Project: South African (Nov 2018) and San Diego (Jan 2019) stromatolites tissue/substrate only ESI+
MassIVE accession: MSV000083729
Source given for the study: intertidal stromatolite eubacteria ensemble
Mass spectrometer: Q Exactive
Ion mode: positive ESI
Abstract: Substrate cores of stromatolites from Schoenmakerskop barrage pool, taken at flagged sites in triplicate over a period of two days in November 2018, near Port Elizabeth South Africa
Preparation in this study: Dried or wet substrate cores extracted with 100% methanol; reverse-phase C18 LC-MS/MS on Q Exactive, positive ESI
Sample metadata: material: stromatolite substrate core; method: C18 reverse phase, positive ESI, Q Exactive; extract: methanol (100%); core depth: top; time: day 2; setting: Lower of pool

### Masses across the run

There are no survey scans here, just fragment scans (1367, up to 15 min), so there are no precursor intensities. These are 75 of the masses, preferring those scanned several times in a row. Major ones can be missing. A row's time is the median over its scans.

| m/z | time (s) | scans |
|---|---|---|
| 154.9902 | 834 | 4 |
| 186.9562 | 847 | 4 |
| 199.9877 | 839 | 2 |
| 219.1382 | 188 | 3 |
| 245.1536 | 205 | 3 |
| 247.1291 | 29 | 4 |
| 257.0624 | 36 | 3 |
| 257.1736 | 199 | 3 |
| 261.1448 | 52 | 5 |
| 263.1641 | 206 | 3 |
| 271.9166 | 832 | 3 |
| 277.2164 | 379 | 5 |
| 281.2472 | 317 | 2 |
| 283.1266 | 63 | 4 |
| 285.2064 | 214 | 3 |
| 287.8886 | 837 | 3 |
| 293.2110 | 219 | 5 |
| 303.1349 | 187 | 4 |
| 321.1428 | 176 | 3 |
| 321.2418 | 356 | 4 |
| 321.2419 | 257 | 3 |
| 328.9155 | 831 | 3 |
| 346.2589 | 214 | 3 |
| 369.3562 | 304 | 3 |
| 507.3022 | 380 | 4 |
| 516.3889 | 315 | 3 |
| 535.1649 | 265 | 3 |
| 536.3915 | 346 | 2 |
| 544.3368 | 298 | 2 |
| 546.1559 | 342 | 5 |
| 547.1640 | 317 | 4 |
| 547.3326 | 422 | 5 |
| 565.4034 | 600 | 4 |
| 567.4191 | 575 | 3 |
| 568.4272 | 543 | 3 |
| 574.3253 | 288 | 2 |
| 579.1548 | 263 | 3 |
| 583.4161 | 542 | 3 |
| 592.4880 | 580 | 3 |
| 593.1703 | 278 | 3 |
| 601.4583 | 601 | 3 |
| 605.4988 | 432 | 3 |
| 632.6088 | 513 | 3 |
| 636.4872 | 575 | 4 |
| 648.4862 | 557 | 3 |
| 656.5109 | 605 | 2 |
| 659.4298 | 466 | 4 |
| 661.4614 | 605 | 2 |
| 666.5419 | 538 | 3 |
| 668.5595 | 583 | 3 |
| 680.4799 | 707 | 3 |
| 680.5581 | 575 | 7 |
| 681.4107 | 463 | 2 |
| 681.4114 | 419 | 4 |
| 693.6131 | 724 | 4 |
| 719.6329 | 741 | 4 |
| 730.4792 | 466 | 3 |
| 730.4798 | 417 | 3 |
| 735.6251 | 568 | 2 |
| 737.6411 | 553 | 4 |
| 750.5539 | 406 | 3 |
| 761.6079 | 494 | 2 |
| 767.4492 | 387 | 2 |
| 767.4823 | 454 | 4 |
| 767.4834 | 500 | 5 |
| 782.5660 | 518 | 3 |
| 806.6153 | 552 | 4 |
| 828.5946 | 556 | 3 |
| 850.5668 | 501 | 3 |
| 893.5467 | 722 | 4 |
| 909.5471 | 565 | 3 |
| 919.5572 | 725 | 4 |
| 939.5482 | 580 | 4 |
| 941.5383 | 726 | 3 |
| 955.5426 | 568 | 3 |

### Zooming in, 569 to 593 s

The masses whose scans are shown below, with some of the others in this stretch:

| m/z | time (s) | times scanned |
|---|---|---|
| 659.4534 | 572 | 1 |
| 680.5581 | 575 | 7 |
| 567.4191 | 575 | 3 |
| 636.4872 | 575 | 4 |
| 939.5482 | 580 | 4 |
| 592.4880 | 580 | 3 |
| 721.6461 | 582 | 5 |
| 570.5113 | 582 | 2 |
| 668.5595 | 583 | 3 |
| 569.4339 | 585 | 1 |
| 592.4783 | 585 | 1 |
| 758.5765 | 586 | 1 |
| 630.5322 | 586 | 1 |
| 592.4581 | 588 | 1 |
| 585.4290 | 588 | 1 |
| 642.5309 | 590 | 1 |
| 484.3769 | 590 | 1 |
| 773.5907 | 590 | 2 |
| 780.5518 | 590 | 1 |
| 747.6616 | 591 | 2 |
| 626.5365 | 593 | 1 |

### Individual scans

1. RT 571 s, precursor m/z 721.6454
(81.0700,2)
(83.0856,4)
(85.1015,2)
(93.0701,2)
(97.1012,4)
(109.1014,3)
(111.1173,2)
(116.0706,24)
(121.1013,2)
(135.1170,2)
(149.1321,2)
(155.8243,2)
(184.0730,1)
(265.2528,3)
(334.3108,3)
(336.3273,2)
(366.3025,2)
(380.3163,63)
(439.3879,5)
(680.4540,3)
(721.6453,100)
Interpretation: Tentative formulas, best first: C44H85N2O5+ 0.57. Assuming C44H85N2O5+: assigned ions: 439.3879 C26H51N2O3+, 380.3163 C23H42NO3+, 334.3108 C22H40NO+, 265.2528 C18H33O+, 116.0706 C5H10NO2+, 109.1014 C8H13+, 97.1012 C7H13+, 83.0856 C6H11+.

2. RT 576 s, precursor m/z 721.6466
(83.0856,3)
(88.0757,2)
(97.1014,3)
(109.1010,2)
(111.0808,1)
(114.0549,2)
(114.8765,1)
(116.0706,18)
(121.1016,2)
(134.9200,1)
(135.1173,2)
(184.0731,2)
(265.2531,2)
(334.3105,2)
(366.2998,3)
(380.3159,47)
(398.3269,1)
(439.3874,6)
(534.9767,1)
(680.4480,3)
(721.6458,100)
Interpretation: Low-mass fragments fit 135.1173 C10H15+, 116.0706 C5H10NO2+, 97.1014 C7H13+, 83.0856 C6H11+. Tentative formulas, best first: C44H85N2O5+ 0.20.

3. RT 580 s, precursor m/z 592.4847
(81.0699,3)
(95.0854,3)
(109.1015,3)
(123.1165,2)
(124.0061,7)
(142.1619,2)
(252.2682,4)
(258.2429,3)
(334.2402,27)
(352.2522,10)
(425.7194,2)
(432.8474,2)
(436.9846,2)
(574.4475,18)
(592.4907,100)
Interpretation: Low-mass fragments fit 123.1165 C9H15+, 109.1015 C8H13+, 95.0854 C7H11+, 81.0699 C6H9+.

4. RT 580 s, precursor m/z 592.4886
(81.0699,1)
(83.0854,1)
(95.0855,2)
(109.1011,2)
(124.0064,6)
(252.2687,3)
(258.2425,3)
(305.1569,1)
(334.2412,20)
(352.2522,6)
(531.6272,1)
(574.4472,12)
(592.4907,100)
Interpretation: Ion formula C34H67NNaO5+; adduct and structure open. Another ion of the same compound would help confirm this.

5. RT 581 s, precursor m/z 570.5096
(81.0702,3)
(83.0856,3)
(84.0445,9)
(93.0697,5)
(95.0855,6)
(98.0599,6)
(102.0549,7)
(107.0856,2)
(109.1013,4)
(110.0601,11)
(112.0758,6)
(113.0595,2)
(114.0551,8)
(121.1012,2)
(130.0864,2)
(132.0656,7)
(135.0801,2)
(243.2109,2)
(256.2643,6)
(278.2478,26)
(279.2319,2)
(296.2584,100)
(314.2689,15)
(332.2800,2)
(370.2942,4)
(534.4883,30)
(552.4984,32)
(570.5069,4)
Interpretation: A weak lead: Cer 34:1;O4, C34H67NO5, [M+H]+.
Peak formulas, by exact mass: 570.5069 precursor; 552.4984 C34H66NO4+ loss of H2O; 534.4883 C34H64NO3+ loss of 2 H2O; 314.2689 C18H36NO3+; 296.2584 C18H34NO2+; 278.2478 C18H32NO+; 256.2643 C16H34NO+; 132.0656 C5H10NO3+; 114.0551 C5H8NO2+; 112.0758 C6H10NO+; 110.0601 C6H8NO+; 102.0549 C4H8NO2+; 98.0599 C5H8NO+; 95.0855 C7H11+; 93.0697 C7H9+; 84.0445 C4H6NO+

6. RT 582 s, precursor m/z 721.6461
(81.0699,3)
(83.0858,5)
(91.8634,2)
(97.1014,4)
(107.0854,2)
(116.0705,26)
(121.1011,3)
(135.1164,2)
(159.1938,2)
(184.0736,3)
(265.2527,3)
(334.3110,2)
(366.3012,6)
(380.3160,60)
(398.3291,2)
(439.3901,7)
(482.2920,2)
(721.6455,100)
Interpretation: Tentative formulas, best first: C44H85N2O5+ 0.50. Assuming C44H85N2O5+: assigned product ions: 439.3901 C26H51N2O3+, 380.3160 C23H42NO3+, 366.3012 C22H40NO3+, 334.3110 C22H40NO+, 265.2527 C18H33O+, 121.1011 C9H13+, 116.0705 C5H10NO2+, 97.1014 C7H13+, 83.0858 C6H11+, 81.0699 C6H9+.

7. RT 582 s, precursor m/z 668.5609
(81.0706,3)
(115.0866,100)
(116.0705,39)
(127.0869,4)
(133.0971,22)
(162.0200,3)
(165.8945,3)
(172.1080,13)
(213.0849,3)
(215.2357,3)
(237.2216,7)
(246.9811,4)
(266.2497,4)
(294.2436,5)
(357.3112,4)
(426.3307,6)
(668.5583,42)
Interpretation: Low-mass fragments fit 172.1080 C7H14N3O2+, 133.0971 C5H13N2O2+, 116.0705 C5H10NO2+, 115.0866 C5H11N2O+.

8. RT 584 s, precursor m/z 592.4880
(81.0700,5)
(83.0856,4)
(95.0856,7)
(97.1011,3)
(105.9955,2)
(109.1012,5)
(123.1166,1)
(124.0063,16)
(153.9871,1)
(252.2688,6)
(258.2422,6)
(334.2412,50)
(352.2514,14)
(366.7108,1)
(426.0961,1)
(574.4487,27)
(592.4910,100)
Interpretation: Tentative composition C34H67NNaO5+. Another ion of the same compound would help confirm this. Some main peaks are unassigned, so the spectrum may be mixed.

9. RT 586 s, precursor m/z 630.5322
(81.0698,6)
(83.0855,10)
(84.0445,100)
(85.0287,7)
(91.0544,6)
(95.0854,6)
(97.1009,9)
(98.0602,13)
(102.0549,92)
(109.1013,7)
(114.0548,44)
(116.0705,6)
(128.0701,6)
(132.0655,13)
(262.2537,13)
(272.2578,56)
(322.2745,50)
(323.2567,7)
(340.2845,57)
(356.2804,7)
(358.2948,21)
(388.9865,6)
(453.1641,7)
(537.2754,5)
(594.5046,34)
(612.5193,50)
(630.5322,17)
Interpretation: Tentative composition C36H72NO7+.
Peak formulas, by exact mass: 630.5322 precursor; 612.5193 C36H70NO6+ loss of H2O; 358.2948 C20H40NO4+; 356.2804 C20H38NO4+; 340.2845 C20H38NO3+; 323.2567 C20H35O3+; 322.2745 C20H36NO2+; 272.2578 C16H34NO2+; 262.2537 C18H32N+; 132.0655 C5H10NO3+; 128.0701 C6H10NO2+; 116.0705 C5H10NO2+; 114.0548 C5H8NO2+; 109.1013 C8H13+; 102.0549 C4H8NO2+; 98.0602 C5H8NO+; 97.1009 C7H13+; 95.0854 C7H11+; 91.0544 C7H7+; 85.0287 C4H5O2+; 84.0445 C4H6NO+; 83.0855 C6H11+; 81.0698 C6H9+

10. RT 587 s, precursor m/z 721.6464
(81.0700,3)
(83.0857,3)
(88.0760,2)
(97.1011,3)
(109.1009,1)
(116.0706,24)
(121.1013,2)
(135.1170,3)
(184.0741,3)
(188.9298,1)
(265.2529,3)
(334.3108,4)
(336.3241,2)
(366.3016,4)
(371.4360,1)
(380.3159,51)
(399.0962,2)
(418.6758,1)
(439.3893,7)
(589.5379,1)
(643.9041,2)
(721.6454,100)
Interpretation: Low-mass fragments fit 135.1170 C10H15+, 116.0706 C5H10NO2+, 97.1011 C7H13+, 83.0857 C6H11+, 81.0700 C6H9+. Tentative formulas, best first: C44H85N2O5+ 0.26.

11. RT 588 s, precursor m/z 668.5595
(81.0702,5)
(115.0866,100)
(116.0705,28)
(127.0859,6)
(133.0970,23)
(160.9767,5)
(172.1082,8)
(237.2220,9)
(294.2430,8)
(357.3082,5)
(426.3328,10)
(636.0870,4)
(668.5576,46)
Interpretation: Low-mass fragments fit 172.1082 C7H14N3O2+, 133.0970 C5H13N2O2+, 116.0705 C5H10NO2+, 115.0866 C5H11N2O+.

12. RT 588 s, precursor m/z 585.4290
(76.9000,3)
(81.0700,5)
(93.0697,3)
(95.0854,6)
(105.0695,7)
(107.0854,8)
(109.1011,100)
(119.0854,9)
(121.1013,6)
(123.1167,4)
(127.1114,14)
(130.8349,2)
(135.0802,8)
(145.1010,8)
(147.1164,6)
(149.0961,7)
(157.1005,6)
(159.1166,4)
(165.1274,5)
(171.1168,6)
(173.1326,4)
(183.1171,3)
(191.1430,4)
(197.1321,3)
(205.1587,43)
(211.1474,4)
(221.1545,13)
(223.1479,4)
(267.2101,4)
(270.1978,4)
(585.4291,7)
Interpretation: Ion formula C40H57O3+; adduct and structure open. Likely class: Prenol lipids.
Peak formulas, by exact mass: 585.4291 precursor; 223.1479 C17H19+; 211.1474 C16H19+; 205.1587 C14H21O+; 191.1430 C13H19O+; 171.1168 C13H15+; 165.1274 C11H17O+; 159.1166 C12H15+; 157.1005 C12H13+; 149.0961 C10H13O+; 147.1164 C11H15+; 145.1010 C11H13+; 135.0802 C9H11O+; 127.1114 C8H15O+; 121.1013 C9H13+; 119.0854 C9H11+; 109.1011 C8H13+; 107.0854 C8H11+; 105.0695 C8H9+; 95.0854 C7H11+; 81.0700 C6H9+

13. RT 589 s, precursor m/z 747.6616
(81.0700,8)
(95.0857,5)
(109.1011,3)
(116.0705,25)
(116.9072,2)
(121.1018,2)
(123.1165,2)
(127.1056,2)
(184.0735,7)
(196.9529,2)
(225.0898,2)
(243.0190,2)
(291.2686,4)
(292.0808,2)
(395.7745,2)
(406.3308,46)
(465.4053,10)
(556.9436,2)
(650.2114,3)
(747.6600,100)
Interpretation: Tentative formulas, best first: C46H87N2O5+ 0.74. Assuming C46H87N2O5+: assigned product ions: 465.4053 C28H53N2O3+, 406.3308 C25H44NO3+, 291.2686 C20H35O+, 123.1165 C9H15+, 121.1018 C9H13+, 116.0705 C5H10NO2+, 109.1011 C8H13+, 95.0857 C7H11+, 81.0700 C6H9+.

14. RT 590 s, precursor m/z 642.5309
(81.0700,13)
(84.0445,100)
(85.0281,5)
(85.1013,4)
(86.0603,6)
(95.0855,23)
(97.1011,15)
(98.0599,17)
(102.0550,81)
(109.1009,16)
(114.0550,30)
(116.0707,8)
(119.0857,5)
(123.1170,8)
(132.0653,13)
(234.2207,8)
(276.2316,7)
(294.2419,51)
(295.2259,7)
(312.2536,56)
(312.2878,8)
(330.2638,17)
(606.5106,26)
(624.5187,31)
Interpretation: Ion formula C37H72NO7+; adduct and structure open.
Peak formulas, by exact mass: 624.5187 C37H70NO6+ loss of H2O; 606.5106 C37H68NO5+ loss of 2 H2O; 330.2638 C18H36NO4+; 312.2536 C18H34NO3+; 295.2259 C18H31O3+; 294.2419 C18H32NO2+; 276.2316 C18H30NO+; 234.2207 C16H28N+; 132.0653 C5H10NO3+; 123.1170 C9H15+; 119.0857 C9H11+; 116.0707 C5H10NO2+; 114.0550 C5H8NO2+; 109.1009 C8H13+; 102.0550 C4H8NO2+; 98.0599 C5H8NO+; 97.1011 C7H13+; 95.0855 C7H11+; 86.0603 C4H8NO+; 85.1013 C6H13+; 85.0281 C4H5O2+; 84.0445 C4H6NO+; 81.0700 C6H9+

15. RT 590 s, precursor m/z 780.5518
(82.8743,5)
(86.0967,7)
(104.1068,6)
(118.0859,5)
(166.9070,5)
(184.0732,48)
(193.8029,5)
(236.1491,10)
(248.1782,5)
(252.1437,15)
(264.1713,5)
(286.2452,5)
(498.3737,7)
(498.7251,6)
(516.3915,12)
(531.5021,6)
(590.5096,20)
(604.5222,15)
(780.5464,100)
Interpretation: PC 36:5, C44H78NO8P, [M+H]+; phosphatidylcholine by its class-specific fragments.
Peak formulas, by exact mass: 780.5464 precursor; 531.5021 C35H65NO2+•; 264.1713 C12H27NO3P+; 236.1491 C10H22NO5+; 184.0732 C5H15NO4P+; 118.0859 C5H12NO2+; 104.1068 C5H14NO+; 86.0967 C5H12N+

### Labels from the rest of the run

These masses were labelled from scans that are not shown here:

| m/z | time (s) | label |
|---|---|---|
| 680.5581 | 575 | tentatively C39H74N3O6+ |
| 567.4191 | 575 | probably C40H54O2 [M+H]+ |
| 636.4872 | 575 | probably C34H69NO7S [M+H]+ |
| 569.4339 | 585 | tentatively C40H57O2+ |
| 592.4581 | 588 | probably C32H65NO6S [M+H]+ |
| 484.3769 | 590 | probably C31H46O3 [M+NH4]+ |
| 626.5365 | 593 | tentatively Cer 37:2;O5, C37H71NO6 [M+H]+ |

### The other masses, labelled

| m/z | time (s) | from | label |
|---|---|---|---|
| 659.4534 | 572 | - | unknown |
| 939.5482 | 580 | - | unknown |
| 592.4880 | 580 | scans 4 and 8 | probably C34H67NNaO5+ |
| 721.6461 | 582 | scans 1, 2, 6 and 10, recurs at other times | unknown (perhaps background, or a peak's tail) |
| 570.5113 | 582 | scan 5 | tentatively Cer 34:1;O4, C34H67NO5 [M+H]+ |
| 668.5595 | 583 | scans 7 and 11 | unknown |
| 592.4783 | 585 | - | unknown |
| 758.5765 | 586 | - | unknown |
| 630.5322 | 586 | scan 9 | tentatively C36H72NO7+ |
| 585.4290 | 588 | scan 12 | C40H57O3+ |
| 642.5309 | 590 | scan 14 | C37H72NO7+ |
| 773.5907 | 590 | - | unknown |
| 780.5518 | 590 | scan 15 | PC 36:5, C44H78NO8P [M+H]+ |
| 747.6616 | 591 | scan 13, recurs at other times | unknown (perhaps background, or a peak's tail) |